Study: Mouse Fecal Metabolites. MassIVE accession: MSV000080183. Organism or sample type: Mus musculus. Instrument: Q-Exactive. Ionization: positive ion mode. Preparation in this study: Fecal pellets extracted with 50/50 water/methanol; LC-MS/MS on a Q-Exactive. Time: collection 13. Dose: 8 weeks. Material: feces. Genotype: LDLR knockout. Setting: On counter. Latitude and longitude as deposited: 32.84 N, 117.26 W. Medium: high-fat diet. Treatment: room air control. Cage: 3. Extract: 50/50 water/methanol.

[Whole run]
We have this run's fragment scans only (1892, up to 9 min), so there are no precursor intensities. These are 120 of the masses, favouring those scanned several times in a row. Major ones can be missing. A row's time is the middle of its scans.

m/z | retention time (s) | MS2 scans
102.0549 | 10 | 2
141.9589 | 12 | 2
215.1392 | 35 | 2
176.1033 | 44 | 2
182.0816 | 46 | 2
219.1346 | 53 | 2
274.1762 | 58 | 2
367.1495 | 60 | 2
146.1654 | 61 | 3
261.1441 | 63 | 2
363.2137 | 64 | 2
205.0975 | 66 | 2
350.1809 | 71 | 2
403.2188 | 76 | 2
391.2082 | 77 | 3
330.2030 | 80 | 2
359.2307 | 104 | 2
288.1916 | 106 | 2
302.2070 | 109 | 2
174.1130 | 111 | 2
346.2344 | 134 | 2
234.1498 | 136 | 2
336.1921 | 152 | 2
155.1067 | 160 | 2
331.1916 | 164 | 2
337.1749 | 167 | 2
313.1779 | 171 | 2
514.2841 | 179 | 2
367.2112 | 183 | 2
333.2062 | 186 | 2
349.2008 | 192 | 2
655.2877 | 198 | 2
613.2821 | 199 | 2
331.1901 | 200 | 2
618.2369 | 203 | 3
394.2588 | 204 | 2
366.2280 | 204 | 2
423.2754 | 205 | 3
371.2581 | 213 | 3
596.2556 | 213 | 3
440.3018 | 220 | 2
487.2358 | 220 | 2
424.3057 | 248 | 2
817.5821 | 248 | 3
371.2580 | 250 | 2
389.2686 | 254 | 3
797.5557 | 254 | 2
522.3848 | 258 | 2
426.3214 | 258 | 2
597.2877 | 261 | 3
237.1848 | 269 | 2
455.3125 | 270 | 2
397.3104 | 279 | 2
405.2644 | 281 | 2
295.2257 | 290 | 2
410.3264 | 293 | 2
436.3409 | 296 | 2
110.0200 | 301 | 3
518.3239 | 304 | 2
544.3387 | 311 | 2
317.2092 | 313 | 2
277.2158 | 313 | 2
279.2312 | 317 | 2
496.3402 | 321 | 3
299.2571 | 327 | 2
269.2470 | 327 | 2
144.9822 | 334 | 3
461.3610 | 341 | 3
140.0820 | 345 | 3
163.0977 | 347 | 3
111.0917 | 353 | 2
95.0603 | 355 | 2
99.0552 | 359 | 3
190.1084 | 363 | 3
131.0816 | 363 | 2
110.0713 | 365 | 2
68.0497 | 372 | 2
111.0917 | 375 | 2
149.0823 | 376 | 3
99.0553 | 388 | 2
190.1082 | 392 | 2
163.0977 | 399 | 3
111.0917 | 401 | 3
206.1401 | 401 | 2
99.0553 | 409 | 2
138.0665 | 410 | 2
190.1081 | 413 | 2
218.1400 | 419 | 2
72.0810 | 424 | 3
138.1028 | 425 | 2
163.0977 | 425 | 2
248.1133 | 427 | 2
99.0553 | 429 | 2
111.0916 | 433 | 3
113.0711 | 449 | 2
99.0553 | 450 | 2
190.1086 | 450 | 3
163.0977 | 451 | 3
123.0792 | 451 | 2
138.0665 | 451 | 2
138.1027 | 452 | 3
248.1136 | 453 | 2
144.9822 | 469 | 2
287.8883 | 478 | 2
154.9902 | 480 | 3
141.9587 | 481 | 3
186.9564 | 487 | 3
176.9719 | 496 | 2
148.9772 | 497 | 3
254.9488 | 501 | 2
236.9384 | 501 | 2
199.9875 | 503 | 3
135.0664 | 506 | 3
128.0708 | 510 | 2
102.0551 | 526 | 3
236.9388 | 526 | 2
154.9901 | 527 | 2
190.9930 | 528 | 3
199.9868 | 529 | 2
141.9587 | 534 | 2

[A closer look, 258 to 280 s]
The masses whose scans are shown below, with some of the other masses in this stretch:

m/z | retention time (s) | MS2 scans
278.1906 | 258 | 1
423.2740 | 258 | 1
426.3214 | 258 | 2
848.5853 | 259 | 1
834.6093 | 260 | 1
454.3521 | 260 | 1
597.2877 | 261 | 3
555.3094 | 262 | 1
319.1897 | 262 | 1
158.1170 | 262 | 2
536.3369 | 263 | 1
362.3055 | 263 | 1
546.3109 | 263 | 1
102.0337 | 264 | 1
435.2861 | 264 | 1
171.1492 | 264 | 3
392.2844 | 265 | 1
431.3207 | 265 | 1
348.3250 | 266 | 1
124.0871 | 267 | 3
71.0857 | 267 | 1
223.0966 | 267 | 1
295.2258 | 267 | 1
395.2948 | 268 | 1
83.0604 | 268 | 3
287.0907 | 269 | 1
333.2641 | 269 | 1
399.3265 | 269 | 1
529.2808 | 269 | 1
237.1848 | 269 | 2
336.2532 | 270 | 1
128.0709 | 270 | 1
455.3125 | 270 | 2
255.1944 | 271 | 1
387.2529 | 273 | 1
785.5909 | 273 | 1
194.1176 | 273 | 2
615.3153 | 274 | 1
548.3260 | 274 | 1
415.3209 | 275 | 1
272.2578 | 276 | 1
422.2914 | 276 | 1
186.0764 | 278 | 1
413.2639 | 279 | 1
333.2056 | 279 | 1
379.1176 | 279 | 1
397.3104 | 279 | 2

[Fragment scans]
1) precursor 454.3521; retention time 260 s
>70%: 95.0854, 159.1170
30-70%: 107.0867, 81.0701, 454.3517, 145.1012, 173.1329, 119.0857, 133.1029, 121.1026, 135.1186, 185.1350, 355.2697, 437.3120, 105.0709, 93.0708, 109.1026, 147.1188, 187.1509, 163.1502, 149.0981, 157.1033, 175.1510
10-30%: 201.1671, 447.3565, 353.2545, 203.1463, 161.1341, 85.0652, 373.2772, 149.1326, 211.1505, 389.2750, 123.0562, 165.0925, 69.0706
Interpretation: Composition C26H48NO5+; not identified further.

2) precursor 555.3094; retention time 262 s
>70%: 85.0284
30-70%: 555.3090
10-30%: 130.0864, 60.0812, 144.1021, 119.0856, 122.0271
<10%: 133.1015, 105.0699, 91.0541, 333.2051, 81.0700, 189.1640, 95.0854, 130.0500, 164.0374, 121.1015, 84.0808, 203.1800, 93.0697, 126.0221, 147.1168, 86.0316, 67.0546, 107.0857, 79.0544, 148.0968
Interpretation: Fragments with one fitting formula: 133.1015 C10H13+, 130.0500 C5H8NO3+, 121.1015 C9H13+, 119.0856 C9H11+, 105.0699 C8H9+, 95.0854 C7H11+, 93.0697 C7H9+, 91.0541 C7H7+, 85.0284 C4H5O2+, 84.0808 C5H10N+, 81.0700 C6H9+, 60.0812 C3H10N+. Commonly read as 85.0284 (the acylcarnitine marker), though other structures fit. Formula candidates: C28H47N2O7S+, score 0.08.

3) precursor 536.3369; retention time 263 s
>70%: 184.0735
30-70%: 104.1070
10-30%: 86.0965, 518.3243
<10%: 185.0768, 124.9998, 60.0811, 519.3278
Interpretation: A weak lead: LPC 18:2;O, C26H50NO8P, [M+H]+.
Fragment ions: 518.3243 C26H49NO7P+ loss of H2O; 184.0735 C5H15NO4P+; 124.9998 C2H6O4P+; 104.1070 C5H14NO+; 86.0965 C5H12N+; 60.0811 C3H10N+

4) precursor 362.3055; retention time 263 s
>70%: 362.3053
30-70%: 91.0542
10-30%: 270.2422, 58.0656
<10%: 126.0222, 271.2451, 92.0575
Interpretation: [M]+ of C23H40NO2; probably C[N+](C)(CCCCCCCCCCCCCC(=O)O)Cc1ccccc1 or a near isomer. Likely class: Benzene and substituted derivatives.
Fragment ions: 362.3053 precursor; 270.2422 C16H32NO2+ loss of C7H8; 91.0542 C7H7+; 58.0656 C3H8N+

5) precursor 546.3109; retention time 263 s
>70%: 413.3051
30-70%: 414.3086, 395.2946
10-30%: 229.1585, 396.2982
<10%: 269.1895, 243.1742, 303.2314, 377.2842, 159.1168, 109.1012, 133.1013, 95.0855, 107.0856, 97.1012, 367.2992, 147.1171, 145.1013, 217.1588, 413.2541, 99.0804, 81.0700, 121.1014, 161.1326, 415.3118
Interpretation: Ion formula probably C27H48NO8S+.

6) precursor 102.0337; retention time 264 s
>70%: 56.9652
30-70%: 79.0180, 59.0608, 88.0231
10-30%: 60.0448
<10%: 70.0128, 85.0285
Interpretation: Not annotated.

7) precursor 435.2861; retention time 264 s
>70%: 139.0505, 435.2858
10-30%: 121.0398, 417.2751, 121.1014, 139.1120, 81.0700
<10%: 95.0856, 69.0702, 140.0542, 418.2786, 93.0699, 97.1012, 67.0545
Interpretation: C24H39N2O5+; most likely C24H38N2O5 as [M+H]+. No structure assigned.
Fragment ions: 435.2858 precursor; 417.2751 C24H37N2O4+ loss of H2O; 139.1120 C9H15O+; 139.0505 C6H7N2O2+; 121.1014 C9H13+; 121.0398 C6H5N2O+; 97.1012 C7H13+; 95.0856 C7H11+; 93.0699 C7H9+; 81.0700 C6H9+; 69.0702 C5H9+; 67.0545 C5H7+

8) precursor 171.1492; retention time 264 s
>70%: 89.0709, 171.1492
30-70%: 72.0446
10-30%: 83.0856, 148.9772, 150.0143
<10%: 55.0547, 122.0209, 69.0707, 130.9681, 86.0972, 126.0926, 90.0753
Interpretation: Tentatively 3-Cyclohexyl-1,1-dimethylurea, CN(C)C(=O)NC1CCCCC1 (C9H18N2O, [M+H]+). Likely class: Organic carbonic acids and derivatives.
Fragment ions: 171.1492 precursor; 89.0709 C3H9N2O+ loss of C6H10; 86.0972 C5H12N+ loss of C4H7NO; 83.0856 C6H11+ loss of C3H8N2O; 72.0446 C3H6NO+ loss of C6H13N; 69.0707 C5H9+ loss of C4H10N2O; 55.0547 C4H7+ loss of C5H12N2O
Possible structures for C9H18N2O [M+H]+ (probability): 3-Cyclohexyl-1,1-dimethylurea, CN(C)C(=O)NC1CCCCC1: 0.63; other: 0.37

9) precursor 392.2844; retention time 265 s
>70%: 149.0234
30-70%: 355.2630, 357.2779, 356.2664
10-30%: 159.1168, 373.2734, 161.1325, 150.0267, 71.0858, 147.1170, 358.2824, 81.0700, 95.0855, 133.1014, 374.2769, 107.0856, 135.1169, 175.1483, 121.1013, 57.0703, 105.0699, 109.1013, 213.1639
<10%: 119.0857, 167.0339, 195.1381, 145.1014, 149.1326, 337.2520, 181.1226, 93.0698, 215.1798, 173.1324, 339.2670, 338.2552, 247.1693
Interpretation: Ion formula probably C24H39O4+. What was isolated is the M+1 isotope of that ion.

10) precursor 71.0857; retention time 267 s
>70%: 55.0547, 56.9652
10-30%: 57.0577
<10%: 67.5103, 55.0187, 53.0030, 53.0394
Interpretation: Composition C5H11+; not identified further.
Fragment ions: 55.0547 C4H7+ loss of CH4

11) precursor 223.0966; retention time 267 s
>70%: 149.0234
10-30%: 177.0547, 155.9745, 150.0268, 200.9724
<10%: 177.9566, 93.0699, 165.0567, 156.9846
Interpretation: [M+H]+ of C12H14O4, probably Diethyl phthalate, CCOC(=O)c1ccccc1C(=O)OCC. Likely class: Benzene and substituted derivatives.
Fragment ions: 177.0547 C10H9O3+ loss of C2H6O; 149.0234 C8H5O3+ loss of C4H10O; 93.0699 C7H9+ loss of C5H6O4
Possible structures for C12H14O4 [M+H]+ (probability): Diethyl phthalate, CCOC(=O)c1ccccc1C(=O)OCC: 0.90; other: 0.10

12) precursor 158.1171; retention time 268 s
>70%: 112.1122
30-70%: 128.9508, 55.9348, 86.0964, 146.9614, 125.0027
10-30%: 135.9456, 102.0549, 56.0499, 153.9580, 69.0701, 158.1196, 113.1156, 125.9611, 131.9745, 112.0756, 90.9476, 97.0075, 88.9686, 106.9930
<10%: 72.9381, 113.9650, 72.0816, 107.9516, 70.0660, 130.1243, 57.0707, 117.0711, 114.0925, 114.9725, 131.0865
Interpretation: C8H16NO2+; most likely C8H15NO2 as [M+H]+. No structure assigned. Much of the strong signal is not assigned to this ion.

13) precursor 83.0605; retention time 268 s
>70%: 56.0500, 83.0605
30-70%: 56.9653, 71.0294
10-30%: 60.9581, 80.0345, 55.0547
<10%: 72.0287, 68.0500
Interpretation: Composition C4H7N2+; not identified further. A better scan would help confirm this.

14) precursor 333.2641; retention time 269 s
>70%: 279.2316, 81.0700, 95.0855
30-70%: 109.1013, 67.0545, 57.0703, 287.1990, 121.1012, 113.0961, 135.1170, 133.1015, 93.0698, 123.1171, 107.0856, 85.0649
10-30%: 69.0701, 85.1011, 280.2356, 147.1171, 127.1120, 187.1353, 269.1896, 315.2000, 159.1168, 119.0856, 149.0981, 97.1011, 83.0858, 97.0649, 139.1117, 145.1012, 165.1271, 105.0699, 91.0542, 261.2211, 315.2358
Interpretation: C18H37O5+; most likely C18H36O5 as [M+H]+. No structure assigned. Likely class: Fatty Acyls.
Fragment ions: 279.2316 C18H31O2+ loss of 3 H2O; 261.2211 C18H29O+; 165.1271 C11H17O+; 159.1168 C12H15+; 147.1171 C11H15+; 145.1012 C11H13+; 139.1117 C9H15O+; 135.1170 C10H15+; 133.1015 C10H13+; 127.1120 C8H15O+; 123.1171 C9H15+; 121.1012 C9H13+; 119.0856 C9H11+; 113.0961 C7H13O+; 109.1013 C8H13+; 107.0856 C8H11+; 105.0699 C8H9+; 97.1011 C7H13+; 97.0649 C6H9O+; 95.0855 C7H11+; 93.0698 C7H9+; 91.0542 C7H7+; 85.1011 C6H13+; 85.0649 C5H9O+; 83.0858 C6H11+; 81.0700 C6H9+; 69.0701 C5H9+; 67.0545 C5H7+; 57.0703 C4H9+
Possible structures for C18H36O5 [M+H]+ (probability): 9,11,12-trihydroxyoctadecanoic acid, CCCCCCC(O)C(O)CC(O)CCCCCCCC(=O)O: 0.09; 10,11,12-trihydroxyoctadecanoic acid, CCCCCCC(O)C(O)C(O)CCCCCCCCC(=O)O: 0.06; 9,10,12-trihydroxyoctadecanoic acid, CCCCCCC(O)CC(O)C(O)CCCCCCCC(=O)O: 0.05; other: 0.80

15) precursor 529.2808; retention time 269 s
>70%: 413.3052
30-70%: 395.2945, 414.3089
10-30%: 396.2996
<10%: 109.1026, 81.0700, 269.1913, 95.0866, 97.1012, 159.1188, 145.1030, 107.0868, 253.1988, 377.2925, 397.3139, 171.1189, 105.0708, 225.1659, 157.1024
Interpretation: Ion formula probably C27H45O8S+. This ion alone may not settle the call.

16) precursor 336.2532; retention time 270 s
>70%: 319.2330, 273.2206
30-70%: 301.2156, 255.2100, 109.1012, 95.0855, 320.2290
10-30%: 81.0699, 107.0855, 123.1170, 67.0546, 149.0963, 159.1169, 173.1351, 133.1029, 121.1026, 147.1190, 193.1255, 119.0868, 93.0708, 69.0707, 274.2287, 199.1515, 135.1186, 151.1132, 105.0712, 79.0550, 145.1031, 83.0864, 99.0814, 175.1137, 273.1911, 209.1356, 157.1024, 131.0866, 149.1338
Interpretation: C20H34NO3+; most likely C20H30O3 as [M+NH4]+. No structure assigned. Likely class: Prenol lipids.
Fragment ions: 301.2156 C20H29O2+ loss of H2O + NH3; 274.2287 C19H30O+•; 273.2206 C19H29O+ loss of CH5NO2; 255.2100 C19H27+; 159.1169 C12H15+ loss of C8H19NO3; 149.0963 C10H13O+ loss of C10H21NO2; 131.0866 C10H11+; 123.1170 C9H15+; 109.1012 C8H13+; 107.0855 C8H11+; 99.0814 C6H11O+; 95.0855 C7H11+; 93.0708 C7H9+; 83.0864 C6H11+; 81.0699 C6H9+; 79.0550 C6H7+; 69.0707 C5H9+; 67.0546 C5H7+
Possible structures for C20H30O3 [M+NH4]+ (probability): Isosteviol, CC12CCC3C(CCC4C(C)(C(=O)O)CCCC34C)(CC1=O)C2: 0.45; CC(C)C1=CC2(O)CCC3C(C)(C)CCCC34C(=O)OC24CC1: 0.05; other: 0.50

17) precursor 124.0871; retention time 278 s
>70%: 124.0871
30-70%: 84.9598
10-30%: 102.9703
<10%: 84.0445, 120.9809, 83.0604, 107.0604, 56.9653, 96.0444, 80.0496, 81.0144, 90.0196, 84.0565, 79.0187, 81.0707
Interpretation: Ion formula probably C6H10N3+. The call may need more than this one scan.

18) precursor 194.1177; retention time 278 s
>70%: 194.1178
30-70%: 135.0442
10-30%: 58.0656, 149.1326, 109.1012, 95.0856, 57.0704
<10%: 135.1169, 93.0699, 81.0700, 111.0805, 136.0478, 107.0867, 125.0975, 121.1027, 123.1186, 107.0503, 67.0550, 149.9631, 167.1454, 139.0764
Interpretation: [M]+ of C11H16NO2; a weak lead is (4-carboxyphenyl)methyl-trimethylazanium, C[N+](C)(C)Cc1ccc(C(=O)O)cc1 or something close to it.
Fragment ions: 194.1178 precursor; 139.0764 C8H11O2+ loss of C3H5N; 135.1169 C10H15+ loss of CHNO2; 135.0442 C8H7O2+ loss of C3H9N; 111.0805 C7H11O+ loss of C4H5NO; 109.1012 C8H13+ loss of C3H3NO2; 95.0856 C7H11+ loss of C4H5NO2; 93.0699 C7H9+ loss of C4H7NO2; 81.0700 C6H9+ loss of C5H7NO2; 67.0550 C5H7+ loss of C6H9NO2; 58.0656 C3H8N+ loss of C8H8O2; 57.0704 C4H9+ loss of C7H7NO2
Possible structures for C11H16NO2 [M]+ (probability): (4-carboxyphenyl)methyl-trimethylazanium, C[N+](C)(C)Cc1ccc(C(=O)O)cc1: 0.27; other: 0.73

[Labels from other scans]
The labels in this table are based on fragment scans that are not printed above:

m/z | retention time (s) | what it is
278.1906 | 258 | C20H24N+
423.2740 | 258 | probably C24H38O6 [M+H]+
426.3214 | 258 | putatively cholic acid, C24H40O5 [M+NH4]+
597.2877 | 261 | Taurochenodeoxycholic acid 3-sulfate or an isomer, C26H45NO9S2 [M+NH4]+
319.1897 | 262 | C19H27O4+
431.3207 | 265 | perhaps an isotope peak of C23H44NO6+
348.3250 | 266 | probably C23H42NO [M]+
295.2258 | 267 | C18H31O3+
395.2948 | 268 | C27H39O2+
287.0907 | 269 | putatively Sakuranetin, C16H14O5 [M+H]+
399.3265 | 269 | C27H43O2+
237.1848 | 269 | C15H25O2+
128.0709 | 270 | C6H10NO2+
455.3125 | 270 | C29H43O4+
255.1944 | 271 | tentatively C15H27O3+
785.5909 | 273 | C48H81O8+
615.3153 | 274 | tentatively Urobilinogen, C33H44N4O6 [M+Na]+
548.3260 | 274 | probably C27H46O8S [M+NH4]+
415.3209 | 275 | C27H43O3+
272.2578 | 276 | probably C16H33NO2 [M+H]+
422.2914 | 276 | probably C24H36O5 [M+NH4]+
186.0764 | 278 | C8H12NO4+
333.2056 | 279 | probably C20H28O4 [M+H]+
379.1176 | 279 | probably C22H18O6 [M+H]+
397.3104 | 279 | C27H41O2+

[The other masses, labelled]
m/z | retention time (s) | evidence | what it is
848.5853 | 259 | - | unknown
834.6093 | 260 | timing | probably [2M+NH4]+ of the molecule that gives 426.3214 (putatively cholic acid)
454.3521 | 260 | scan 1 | probably C26H48NO5+
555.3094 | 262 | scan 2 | unknown
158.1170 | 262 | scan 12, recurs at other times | probably C8H15NO2 [M+H]+ (the spectrum may be mixed) (perhaps background, or a peak's tail)
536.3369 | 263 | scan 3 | tentatively LPC 18:2;O, C26H50NO8P [M+H]+
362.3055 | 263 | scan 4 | likely C[N+](C)(CCCCCCCCCCCCCC(=O)O)Cc1ccccc1 or an isomer, C23H40NO2 [M]+
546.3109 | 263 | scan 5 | tentatively C27H48NO8S+
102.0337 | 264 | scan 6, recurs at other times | unknown (perhaps background, or a peak's tail)
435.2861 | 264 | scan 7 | probably C24H38N2O5 [M+H]+
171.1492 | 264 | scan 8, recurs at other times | tentatively 3-Cyclohexyl-1,1-dimethylurea, C9H18N2O [M+H]+ (perhaps background, or a peak's tail)
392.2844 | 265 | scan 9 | perhaps an isotope peak of C24H39O4+
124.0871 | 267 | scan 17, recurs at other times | tentatively C6H10N3+ (perhaps background, or a peak's tail)
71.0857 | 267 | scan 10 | C5H11+
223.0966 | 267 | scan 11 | likely Diethyl phthalate, C12H14O4 [M+H]+, usually a lab contaminant
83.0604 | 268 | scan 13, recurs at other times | probably C4H7N2+ (perhaps background, or a peak's tail)
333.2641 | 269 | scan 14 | probably C18H36O5 [M+H]+
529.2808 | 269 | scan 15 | tentatively C27H45O8S+
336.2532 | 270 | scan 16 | probably C20H30O3 [M+NH4]+
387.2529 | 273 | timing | probably [M+H-H2O]+ of the molecule that gives 422.2914 (C24H36O5)
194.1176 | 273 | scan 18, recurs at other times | tentatively (4-carboxyphenyl)methyl-trimethylazanium or an isomer, C11H16NO2 [M]+, usually a lab contaminant (perhaps background, or a peak's tail)
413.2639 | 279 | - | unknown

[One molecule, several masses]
- At 258 s, 2 masses probably come from one molecule, putatively cholic acid (C24H40O5): 426.3214 [M+NH4]+ and 834.6093 [2M+NH4]+.
- At 276 s, 2 masses probably come from one molecule, C24H36O5: 422.2914 [M+NH4]+ and 387.2529 [M+H-H2O]+.